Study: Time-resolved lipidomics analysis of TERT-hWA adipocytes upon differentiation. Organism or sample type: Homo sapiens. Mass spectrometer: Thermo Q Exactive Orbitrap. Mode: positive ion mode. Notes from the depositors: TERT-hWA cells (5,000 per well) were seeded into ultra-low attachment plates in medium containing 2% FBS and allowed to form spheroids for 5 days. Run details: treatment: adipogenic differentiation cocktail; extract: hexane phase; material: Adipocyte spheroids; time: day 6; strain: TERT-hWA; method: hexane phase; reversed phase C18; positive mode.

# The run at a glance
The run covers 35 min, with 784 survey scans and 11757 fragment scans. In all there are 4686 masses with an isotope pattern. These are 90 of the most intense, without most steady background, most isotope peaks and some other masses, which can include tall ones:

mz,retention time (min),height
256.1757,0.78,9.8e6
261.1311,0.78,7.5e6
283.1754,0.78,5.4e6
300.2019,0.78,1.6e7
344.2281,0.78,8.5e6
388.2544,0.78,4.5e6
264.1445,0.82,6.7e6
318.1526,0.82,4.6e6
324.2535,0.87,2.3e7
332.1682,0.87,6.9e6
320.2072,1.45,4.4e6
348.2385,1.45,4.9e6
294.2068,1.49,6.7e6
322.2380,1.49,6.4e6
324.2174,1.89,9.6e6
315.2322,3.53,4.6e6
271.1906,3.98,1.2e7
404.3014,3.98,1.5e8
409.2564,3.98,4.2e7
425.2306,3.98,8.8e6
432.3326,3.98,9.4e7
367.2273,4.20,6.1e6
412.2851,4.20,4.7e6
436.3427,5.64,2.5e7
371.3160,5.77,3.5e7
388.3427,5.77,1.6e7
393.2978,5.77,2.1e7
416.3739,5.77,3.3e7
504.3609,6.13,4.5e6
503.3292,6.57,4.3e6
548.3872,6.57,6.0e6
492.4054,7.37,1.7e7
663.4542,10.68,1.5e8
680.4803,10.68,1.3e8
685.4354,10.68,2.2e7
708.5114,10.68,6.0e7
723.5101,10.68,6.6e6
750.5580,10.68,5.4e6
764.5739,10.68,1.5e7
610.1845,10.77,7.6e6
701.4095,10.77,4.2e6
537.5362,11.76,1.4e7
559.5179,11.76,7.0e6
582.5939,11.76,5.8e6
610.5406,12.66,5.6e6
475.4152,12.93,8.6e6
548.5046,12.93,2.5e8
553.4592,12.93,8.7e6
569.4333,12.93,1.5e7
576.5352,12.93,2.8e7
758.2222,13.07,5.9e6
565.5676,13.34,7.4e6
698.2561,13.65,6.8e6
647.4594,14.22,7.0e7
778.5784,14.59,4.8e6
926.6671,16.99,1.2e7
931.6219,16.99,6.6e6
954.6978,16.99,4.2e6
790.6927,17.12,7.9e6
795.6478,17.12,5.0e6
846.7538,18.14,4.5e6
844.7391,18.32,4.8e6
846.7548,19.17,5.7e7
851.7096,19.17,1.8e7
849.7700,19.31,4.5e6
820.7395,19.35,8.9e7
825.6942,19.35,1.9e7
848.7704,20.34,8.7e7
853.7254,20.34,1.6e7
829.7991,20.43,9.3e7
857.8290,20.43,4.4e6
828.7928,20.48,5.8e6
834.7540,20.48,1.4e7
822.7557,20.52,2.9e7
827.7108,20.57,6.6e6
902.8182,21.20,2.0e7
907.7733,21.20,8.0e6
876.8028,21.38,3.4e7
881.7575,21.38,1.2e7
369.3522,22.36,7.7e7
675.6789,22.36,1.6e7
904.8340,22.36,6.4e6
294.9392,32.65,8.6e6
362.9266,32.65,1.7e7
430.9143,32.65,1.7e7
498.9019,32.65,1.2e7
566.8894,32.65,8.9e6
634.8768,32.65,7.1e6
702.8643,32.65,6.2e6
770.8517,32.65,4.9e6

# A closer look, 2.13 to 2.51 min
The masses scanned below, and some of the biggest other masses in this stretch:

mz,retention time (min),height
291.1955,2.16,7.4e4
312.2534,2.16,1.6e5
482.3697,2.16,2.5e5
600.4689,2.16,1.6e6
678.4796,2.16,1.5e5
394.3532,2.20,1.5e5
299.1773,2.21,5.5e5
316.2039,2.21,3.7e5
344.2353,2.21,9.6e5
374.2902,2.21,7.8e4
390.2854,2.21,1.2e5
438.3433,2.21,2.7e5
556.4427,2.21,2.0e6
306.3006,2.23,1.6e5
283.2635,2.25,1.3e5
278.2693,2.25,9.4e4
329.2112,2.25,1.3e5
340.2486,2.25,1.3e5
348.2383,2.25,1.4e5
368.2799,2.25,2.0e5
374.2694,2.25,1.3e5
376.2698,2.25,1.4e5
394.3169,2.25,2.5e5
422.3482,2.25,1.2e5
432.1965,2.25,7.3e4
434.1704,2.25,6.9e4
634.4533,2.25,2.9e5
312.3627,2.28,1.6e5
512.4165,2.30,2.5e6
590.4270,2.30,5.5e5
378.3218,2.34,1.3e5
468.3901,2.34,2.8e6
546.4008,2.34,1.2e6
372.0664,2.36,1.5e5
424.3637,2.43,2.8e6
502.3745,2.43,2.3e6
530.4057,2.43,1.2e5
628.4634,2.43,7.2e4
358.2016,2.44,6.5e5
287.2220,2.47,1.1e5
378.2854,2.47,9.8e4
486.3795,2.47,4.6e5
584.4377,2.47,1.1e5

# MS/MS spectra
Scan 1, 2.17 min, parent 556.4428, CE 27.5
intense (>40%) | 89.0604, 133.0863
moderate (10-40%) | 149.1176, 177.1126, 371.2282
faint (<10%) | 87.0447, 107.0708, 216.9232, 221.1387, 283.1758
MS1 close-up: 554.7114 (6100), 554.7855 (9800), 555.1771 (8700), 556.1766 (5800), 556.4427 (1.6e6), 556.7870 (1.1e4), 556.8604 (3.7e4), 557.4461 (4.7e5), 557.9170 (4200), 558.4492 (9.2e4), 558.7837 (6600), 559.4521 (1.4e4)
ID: [M+NH4]+ of C28H58O9; a weak lead is Octaethylene glycol monododecyl ether, CCCCCCCCCCCCOCCOCCOCCOCCOCCOCCOCCOCCO or something close to it. Likely class: Organooxygen compounds.
Peaks:
  371.2282 = C16H35O9+
  177.1126 = C8H17O4+
  149.1176 = C7H17O3+
  133.0863 = C6H13O3+
  107.0708 = C4H11O3+
  89.0604 = C4H9O2+
  87.0447 = C4H7O2+

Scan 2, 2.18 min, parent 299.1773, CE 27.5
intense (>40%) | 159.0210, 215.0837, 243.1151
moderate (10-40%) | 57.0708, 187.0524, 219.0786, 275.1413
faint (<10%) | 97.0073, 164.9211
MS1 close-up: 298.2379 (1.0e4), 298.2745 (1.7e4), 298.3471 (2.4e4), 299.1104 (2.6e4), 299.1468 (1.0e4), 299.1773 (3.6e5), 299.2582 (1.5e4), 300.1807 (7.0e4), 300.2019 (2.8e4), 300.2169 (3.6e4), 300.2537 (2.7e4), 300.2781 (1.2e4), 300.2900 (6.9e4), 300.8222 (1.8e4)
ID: Likely formula C16H27O3P ([M+H]+, ion C16H28O3P+). Likely class: Benzene and substituted derivatives.
Possible structures for C16H27O3P [M+H]+ (probability):
  (2,4-ditert-butylphenyl) ethyl hydrogen phosphite, CCOP(O)Oc1ccc(C(C)(C)C)cc1C(C)(C)C: 0.18
  other: 0.82
Peaks:
  243.1151 = C12H20O3P+ loss of C4H8
  215.0837 = C10H16O3P+ loss of C6H12
  187.0524 = C8H12O3P+
  159.0210 = C6H8O3P+
  57.0708 = C4H9+

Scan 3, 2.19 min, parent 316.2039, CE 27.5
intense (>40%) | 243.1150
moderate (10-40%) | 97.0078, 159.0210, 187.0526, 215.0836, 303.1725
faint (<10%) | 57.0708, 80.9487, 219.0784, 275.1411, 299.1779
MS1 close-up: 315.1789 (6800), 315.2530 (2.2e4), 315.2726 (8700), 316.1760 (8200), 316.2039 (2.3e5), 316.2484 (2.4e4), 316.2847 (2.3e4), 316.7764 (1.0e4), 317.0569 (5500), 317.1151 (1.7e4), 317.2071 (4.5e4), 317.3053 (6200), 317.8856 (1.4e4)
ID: Elutes with scan 2, and together they fit one molecule, C16H27O3P, as [M+H]+ there and [M+NH4]+ here. So this ion is probably C16H31NO3P+.
Peaks:
  299.1779 = C16H28O3P+ loss of NH3
  243.1150 = C12H20O3P+ loss of C4H11N
  215.0836 = C10H16O3P+
  187.0526 = C8H12O3P+
  159.0210 = C6H8O3P+
  57.0708 = C4H9+

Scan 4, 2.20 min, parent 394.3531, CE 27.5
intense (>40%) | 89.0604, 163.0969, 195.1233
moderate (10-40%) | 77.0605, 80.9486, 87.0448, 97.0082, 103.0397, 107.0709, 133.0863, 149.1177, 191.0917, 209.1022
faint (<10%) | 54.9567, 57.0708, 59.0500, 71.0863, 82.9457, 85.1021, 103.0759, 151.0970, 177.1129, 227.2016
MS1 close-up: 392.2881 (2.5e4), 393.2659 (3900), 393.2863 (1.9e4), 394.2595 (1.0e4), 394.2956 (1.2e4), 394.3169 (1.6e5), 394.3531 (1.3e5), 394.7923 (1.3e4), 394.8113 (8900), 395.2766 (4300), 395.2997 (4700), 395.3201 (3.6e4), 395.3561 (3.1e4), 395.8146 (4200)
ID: Best ion formula, uncertain: C21H48NO5+. The spectrum may be mixed.
Possible structures for C21H44O5 [M+NH4]+ (probability):
  2-[2-[2-(2-tridecoxyethoxy)ethoxy]ethoxy]ethanol, CCCCCCCCCCCCCOCCOCCOCCOCCO: 0.18
  other: 0.82
Peaks:
  195.1233 = C8H19O5+
  163.0969 = C7H15O4+
  151.0970 = C6H15O4+
  149.1177 = C7H17O3+
  107.0709 = C4H11O3+
  103.0759 = C5H11O2+
  103.0397 = C4H7O3+
  87.0448 = C4H7O2+
  85.1021 = C6H13+
  77.0605 = C3H9O2+
  71.0863 = C5H11+
  59.0500 = C3H7O+
  57.0708 = C4H9+

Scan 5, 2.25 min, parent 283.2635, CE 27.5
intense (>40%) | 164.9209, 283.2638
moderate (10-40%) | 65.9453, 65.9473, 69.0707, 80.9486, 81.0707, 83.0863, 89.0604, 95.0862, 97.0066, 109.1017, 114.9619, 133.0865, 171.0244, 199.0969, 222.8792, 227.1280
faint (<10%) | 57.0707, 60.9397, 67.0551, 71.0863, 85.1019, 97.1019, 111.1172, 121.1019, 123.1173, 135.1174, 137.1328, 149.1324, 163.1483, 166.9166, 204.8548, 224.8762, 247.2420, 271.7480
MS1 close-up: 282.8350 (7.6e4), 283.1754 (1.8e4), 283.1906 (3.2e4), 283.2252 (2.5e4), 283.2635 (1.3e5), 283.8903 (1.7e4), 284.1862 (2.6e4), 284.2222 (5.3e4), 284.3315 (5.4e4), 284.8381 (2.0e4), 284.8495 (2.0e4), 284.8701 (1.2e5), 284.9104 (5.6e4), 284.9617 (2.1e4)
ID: Ion formula C18H35O2+; adduct and structure open. A better scan would help confirm this. Much of the strong signal is not assigned to this ion. The spectrum may be mixed.

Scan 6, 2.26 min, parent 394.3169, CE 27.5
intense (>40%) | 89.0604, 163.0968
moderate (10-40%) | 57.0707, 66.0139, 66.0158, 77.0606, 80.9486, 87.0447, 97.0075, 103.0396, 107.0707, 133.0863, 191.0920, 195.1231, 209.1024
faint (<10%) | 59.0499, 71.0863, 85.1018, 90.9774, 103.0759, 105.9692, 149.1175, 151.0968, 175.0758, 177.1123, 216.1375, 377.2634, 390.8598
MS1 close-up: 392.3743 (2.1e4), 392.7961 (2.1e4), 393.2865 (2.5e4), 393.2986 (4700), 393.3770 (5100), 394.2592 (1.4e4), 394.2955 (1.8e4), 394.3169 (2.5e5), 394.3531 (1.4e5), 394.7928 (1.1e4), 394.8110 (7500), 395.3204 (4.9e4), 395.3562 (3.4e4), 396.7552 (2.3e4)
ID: Likely formula C20H40O6 ([M+NH4]+, ion C20H44NO6+).
Possible structures for C20H40O6 [M+NH4]+ (probability):
  2-[2-[2-(2-dodecoxyethoxy)ethoxy]ethoxy]acetic acid, CCCCCCCCCCCCOCCOCCOCCOCC(=O)O: 0.11
  CCCCCCCCCCCCOC(=O)COCCOCCOCCO (in silico): 0.09
  other: 0.80
Peaks:
  209.1024 = C8H17O6+
  195.1231 = C8H19O5+
  191.0920 = C8H15O5+
  177.1123 = C8H17O4+
  163.0968 = C7H15O4+
  151.0968 = C6H15O4+
  149.1175 = C7H17O3+
  133.0863 = C6H13O3+
  107.0707 = C4H11O3+
  103.0759 = C5H11O2+
  103.0396 = C4H7O3+
  89.0604 = C4H9O2+
  87.0447 = C4H7O2+
  85.1018 = C6H13+
  77.0606 = C3H9O2+
  71.0863 = C5H11+
  59.0499 = C3H7O+
  57.0707 = C4H9+

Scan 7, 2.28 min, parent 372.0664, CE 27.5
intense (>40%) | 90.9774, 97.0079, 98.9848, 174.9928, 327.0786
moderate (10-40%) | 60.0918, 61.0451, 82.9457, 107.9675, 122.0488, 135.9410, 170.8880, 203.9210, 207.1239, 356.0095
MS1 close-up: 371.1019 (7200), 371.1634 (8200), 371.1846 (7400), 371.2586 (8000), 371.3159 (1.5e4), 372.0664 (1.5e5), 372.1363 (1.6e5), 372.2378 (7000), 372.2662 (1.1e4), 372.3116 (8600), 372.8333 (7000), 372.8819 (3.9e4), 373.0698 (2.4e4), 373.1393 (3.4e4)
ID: Likely inorganic or metal-containing ion. A better scan would help confirm this. The spectrum may be mixed.

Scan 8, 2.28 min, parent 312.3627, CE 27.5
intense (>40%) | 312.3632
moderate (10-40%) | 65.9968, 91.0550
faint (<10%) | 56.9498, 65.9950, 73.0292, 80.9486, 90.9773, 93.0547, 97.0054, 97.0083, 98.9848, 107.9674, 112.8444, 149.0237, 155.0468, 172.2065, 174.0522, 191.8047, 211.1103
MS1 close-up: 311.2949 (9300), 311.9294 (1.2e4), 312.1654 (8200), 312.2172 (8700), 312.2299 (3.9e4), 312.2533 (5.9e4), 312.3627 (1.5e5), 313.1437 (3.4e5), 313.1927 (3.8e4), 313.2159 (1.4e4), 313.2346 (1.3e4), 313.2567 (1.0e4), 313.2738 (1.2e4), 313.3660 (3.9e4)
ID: Low-mass fragments fit 172.2065 C11H26N+, 93.0547 C3H9O3+, 91.0550 C7H7+, 73.0292 C3H5O2+. Possible markers: 91.0550 (benzyl or tropylium). The spectrum may be mixed.

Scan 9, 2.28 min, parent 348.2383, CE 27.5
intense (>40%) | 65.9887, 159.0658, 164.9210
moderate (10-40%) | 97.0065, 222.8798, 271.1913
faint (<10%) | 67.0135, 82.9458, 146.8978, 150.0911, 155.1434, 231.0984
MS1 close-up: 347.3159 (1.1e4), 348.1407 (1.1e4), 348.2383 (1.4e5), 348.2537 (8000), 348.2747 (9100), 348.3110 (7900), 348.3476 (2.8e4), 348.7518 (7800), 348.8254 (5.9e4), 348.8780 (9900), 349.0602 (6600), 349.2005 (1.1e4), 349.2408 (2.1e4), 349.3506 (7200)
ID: Ion formula C17H34NO6+; adduct and structure open. This ion alone may not settle the call. Much of the strong signal is not assigned to this ion.

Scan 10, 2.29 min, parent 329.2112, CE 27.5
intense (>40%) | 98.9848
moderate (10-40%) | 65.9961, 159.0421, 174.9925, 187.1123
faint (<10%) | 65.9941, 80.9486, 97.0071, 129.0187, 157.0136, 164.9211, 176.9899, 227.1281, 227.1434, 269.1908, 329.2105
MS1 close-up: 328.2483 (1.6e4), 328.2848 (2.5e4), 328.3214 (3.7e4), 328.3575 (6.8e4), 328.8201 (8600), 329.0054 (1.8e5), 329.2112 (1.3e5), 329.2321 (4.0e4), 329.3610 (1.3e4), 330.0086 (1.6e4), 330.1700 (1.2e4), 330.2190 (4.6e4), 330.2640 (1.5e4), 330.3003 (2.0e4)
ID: Best ion formula, uncertain: C21H29O3+. A better scan would help confirm this. Much of the strong signal is not assigned to this ion. The spectrum may be mixed.

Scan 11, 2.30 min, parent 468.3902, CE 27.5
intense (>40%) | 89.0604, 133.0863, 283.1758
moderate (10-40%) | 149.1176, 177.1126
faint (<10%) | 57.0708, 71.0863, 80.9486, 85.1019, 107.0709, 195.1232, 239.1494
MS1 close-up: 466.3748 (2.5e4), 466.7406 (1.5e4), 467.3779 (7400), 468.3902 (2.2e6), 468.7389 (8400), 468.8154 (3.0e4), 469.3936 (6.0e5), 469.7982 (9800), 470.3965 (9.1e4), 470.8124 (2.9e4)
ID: Likely formula C24H50O7 ([M+NH4]+, ion C24H54NO7+). Likely class: Organooxygen compounds.
Possible structures for C24H50O7 [M+NH4]+ (probability):
  Hexaethylene glycol monododecyl ether, CCCCCCCCCCCCOCCOCCOCCOCCOCCOCCO: 0.38
  CCCCCCCCCCC(C)OCCOCCOCCOCCOCCOCCO (in silico): 0.05
  other: 0.57
Peaks:
  283.1758 = C12H27O7+
  239.1494 = C10H23O6+
  195.1232 = C8H19O5+
  149.1176 = C7H17O3+
  107.0709 = C4H11O3+
  71.0863 = C5H11+
  57.0708 = C4H9+

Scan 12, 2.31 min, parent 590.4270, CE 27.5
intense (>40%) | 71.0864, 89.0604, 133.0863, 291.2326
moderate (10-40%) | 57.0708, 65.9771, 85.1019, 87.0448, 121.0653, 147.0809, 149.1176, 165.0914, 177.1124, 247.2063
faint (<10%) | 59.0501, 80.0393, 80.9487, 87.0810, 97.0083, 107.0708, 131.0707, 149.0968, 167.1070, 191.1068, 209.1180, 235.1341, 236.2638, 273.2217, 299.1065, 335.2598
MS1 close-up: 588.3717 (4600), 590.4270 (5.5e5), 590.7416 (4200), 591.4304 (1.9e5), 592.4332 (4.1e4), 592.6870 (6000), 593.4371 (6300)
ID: [M+NH4]+ of C31H56O9; a weak lead is CCCCCCCCCc1ccc(OCCOCCOCCOCCOCCOCCOCCOCCO)cc1 or something close to it. Likely class: Phenol ethers.
Possible structures for C31H56O9 [M+NH4]+ (probability):
  CCCCCCCCCc1ccc(OCCOCCOCCOCCOCCOCCOCCOCCO)cc1: 0.42
  CCCCCCC(C)(C)c1ccc(OCCOCCOCCOCCOCCOCCOCCOCCO)cc1: 0.07
  CCC(C)CCC(CC)c1ccc(OCCOCCOCCOCCOCCOCCOCCOCCO)cc1: 0.03
  other: 0.48
Peaks:
  291.2326 = C19H31O2+
  273.2217 = C19H29O+
  247.2063 = C17H27O+
  235.1341 = C14H19O3+
  209.1180 = C12H17O3+
  191.1068 = C12H15O2+
  167.1070 = C10H15O2+
  165.0914 = C10H13O2+
  149.1176 = C7H17O3+
  149.0968 = C10H13O+
  147.0809 = C10H11O+
  131.0707 = C6H11O3+
  121.0653 = C8H9O+
  107.0708 = C4H11O3+
  87.0810 = C5H11O+
  87.0448 = C4H7O2+
  85.1019 = C6H13+
  71.0864 = C5H11+
  57.0708 = C4H9+

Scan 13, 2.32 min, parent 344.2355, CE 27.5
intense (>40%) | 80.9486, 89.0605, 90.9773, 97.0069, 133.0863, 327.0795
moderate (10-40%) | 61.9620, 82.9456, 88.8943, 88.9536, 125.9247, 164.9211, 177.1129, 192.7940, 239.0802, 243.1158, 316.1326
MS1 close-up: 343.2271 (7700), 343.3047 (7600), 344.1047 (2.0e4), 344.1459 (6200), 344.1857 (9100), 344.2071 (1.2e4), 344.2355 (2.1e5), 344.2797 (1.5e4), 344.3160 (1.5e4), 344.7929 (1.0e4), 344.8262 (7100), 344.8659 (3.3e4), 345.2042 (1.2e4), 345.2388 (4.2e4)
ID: Low-mass fragments fit 133.0863 C6H13O3+, 89.0605 C4H9O2+. Possible markers: 133.0863 (polyethylene glycol unit), 89.0605 (polyethylene glycol unit).

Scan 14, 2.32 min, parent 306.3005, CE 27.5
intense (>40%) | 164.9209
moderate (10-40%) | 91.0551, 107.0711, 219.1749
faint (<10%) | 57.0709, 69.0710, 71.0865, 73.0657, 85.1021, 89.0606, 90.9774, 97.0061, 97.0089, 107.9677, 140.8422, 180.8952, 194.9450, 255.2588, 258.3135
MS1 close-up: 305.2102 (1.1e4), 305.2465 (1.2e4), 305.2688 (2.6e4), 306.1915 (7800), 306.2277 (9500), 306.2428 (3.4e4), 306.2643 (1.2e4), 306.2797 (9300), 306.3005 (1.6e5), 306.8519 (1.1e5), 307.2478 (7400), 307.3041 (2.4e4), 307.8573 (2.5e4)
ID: Likely formula C17H36O3 ([M+NH4]+, ion C17H40NO3+). Much of the strong signal is not assigned to this ion.

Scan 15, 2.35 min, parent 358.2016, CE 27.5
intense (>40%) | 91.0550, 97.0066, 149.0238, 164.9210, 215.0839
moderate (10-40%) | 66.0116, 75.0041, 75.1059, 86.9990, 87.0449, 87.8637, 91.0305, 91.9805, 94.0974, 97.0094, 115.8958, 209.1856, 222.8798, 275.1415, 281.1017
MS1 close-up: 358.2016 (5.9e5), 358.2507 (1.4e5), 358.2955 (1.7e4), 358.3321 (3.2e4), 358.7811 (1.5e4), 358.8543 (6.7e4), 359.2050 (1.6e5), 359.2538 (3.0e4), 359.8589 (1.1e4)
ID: Ion formula C21H28NO4+; adduct and structure open. A better scan would help confirm this. Much of the strong signal is not assigned to this ion.

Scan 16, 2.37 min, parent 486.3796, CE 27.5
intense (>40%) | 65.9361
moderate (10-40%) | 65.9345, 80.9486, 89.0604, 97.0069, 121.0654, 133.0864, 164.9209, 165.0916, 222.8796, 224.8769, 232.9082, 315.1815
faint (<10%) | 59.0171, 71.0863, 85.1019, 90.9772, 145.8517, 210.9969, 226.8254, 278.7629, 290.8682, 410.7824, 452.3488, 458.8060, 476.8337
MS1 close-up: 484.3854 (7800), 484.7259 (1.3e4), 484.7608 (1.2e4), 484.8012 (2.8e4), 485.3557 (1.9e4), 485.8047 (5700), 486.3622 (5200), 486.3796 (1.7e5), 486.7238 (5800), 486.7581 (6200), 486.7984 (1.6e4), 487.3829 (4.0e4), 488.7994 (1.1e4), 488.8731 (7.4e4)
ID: Low-mass fragments fit 133.0864 C6H13O3+, 121.0654 C8H9O+, 89.0604 C4H9O2+, 85.1019 C6H13+, 71.0863 C5H11+. Possible markers: 133.0864 (polyethylene glycol unit), 89.0604 (polyethylene glycol unit).

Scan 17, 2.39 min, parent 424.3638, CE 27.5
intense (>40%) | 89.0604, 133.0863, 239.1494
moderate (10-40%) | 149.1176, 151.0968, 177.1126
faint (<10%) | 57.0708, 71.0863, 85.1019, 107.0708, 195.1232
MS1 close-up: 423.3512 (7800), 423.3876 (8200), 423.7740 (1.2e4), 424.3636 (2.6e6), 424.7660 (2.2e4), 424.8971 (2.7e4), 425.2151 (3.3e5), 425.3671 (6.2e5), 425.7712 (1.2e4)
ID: [M+NH4]+ of C22H46O6; probably Laureth-5, CCCCCCCCCCCCOCCOCCOCCOCCOCCO or a near isomer. Likely class: Organooxygen compounds.
Possible structures for C22H46O6 [M+NH4]+ (probability):
  Laureth-5, CCCCCCCCCCCCOCCOCCOCCOCCOCCO: 0.48
  CCCCCCCCCCC(C)OCCOCCOCCOCCOCCO: 0.17
  CCCCCCCCCC(CC)OCCOCCOCCOCCOCCO: 0.09
  CCCCCCCC(CCCC)OCCOCCOCCOCCOCCO: 0.04
  other: 0.22
Peaks:
  239.1494 = C10H23O6+
  195.1232 = C8H19O5+
  151.0968 = C6H15O4+
  149.1176 = C7H17O3+
  107.0708 = C4H11O3+
  85.1019 = C6H13+
  71.0863 = C5H11+
  57.0708 = C4H9+

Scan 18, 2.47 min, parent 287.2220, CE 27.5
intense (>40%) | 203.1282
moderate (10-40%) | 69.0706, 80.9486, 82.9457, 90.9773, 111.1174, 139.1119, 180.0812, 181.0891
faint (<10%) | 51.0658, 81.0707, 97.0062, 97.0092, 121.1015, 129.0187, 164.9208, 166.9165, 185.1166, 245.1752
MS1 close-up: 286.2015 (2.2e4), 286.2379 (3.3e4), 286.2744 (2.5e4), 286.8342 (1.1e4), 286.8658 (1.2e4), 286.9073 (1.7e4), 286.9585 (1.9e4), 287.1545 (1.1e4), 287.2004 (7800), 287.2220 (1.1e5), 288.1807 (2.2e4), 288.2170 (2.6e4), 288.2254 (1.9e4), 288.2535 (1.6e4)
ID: Likely formula C16H30O4 ([M+H]+, ion C16H31O4+). Likely class: Fatty Acyls.
Peaks:
  245.1752 = C13H25O4+ loss of C3H6
  203.1282 = C10H19O4+ loss of C6H12
  139.1119 = C9H15O+
  121.1015 = C9H13+
  111.1174 = C8H15+
  81.0707 = C6H9+
  69.0706 = C5H9+

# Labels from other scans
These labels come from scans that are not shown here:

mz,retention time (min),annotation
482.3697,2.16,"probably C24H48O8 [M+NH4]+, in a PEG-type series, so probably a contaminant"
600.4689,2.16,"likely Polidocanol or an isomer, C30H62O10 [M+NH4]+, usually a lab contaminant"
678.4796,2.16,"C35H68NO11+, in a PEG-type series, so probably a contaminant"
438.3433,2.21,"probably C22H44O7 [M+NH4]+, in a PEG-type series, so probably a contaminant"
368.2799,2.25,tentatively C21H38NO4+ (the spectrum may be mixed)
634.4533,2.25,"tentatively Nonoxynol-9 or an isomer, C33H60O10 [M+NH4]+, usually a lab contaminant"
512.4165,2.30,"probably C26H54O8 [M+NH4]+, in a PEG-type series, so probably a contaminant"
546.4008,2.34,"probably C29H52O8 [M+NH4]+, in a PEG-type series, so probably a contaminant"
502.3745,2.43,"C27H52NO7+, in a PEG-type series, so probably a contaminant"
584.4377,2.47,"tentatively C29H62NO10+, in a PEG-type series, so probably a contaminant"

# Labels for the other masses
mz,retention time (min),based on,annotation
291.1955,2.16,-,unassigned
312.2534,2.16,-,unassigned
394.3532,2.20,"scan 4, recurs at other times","tentatively C21H48NO5+ (the spectrum may be mixed) (perhaps background, or a peak's tail)"
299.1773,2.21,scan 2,probably C16H27O3P [M+H]+
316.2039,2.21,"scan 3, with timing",probably [M+NH4]+ of the molecule that gives 299.1773 (C16H27O3P)
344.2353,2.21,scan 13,unassigned
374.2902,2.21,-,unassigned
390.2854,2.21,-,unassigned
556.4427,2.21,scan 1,"tentatively Octaethylene glycol monododecyl ether or an isomer, C28H58O9 [M+NH4]+, usually a lab contaminant"
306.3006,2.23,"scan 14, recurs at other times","probably C17H36O3 [M+NH4]+ (the spectrum may be mixed) (perhaps background, or a peak's tail)"
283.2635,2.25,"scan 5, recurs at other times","probably C18H35O2+ (the spectrum may be mixed) (perhaps background, or a peak's tail)"
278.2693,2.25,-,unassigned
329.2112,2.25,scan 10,tentatively C21H29O3+ (the spectrum may be mixed)
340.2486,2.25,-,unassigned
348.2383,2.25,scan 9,probably C17H34NO6+ (the spectrum may be mixed)
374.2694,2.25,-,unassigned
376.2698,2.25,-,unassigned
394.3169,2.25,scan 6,"probably C20H40O6 [M+NH4]+, in a PEG-type series, so probably a contaminant"
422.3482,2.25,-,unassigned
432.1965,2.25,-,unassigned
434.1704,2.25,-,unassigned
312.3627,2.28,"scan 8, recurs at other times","unassigned (perhaps background, or a peak's tail)"
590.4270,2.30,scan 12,"tentatively CCCCCCCCCc1ccc(OCCOCCOCCOCCOCCOCCOCCOCCO)cc1 or an isomer, C31H56O9 [M+NH4]+, usually a lab contaminant"
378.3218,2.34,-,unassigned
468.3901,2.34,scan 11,"probably C24H50O7 [M+NH4]+, in a PEG-type series, so probably a contaminant"
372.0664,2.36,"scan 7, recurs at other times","probably an inorganic or metal-containing ion (perhaps background, or a peak's tail)"
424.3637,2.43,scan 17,"likely Laureth-5 or an isomer, C22H46O6 [M+NH4]+, usually a lab contaminant"
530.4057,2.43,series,"probably an ethoxylated polymer, in a series with steps of C2H4O"
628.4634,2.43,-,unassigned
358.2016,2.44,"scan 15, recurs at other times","probably C21H28NO4+ (the spectrum may be mixed) (perhaps background, or a peak's tail)"
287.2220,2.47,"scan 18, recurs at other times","probably C16H30O4 [M+H]+ (perhaps background, or a peak's tail)"
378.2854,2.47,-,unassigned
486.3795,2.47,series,"probably an ethoxylated polymer, in a series with steps of C2H4O"

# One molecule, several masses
- At 2.21 min, 2 masses probably come from one molecule, C16H27O3P: 299.1773 [M+H]+ and 316.2039 [M+NH4]+.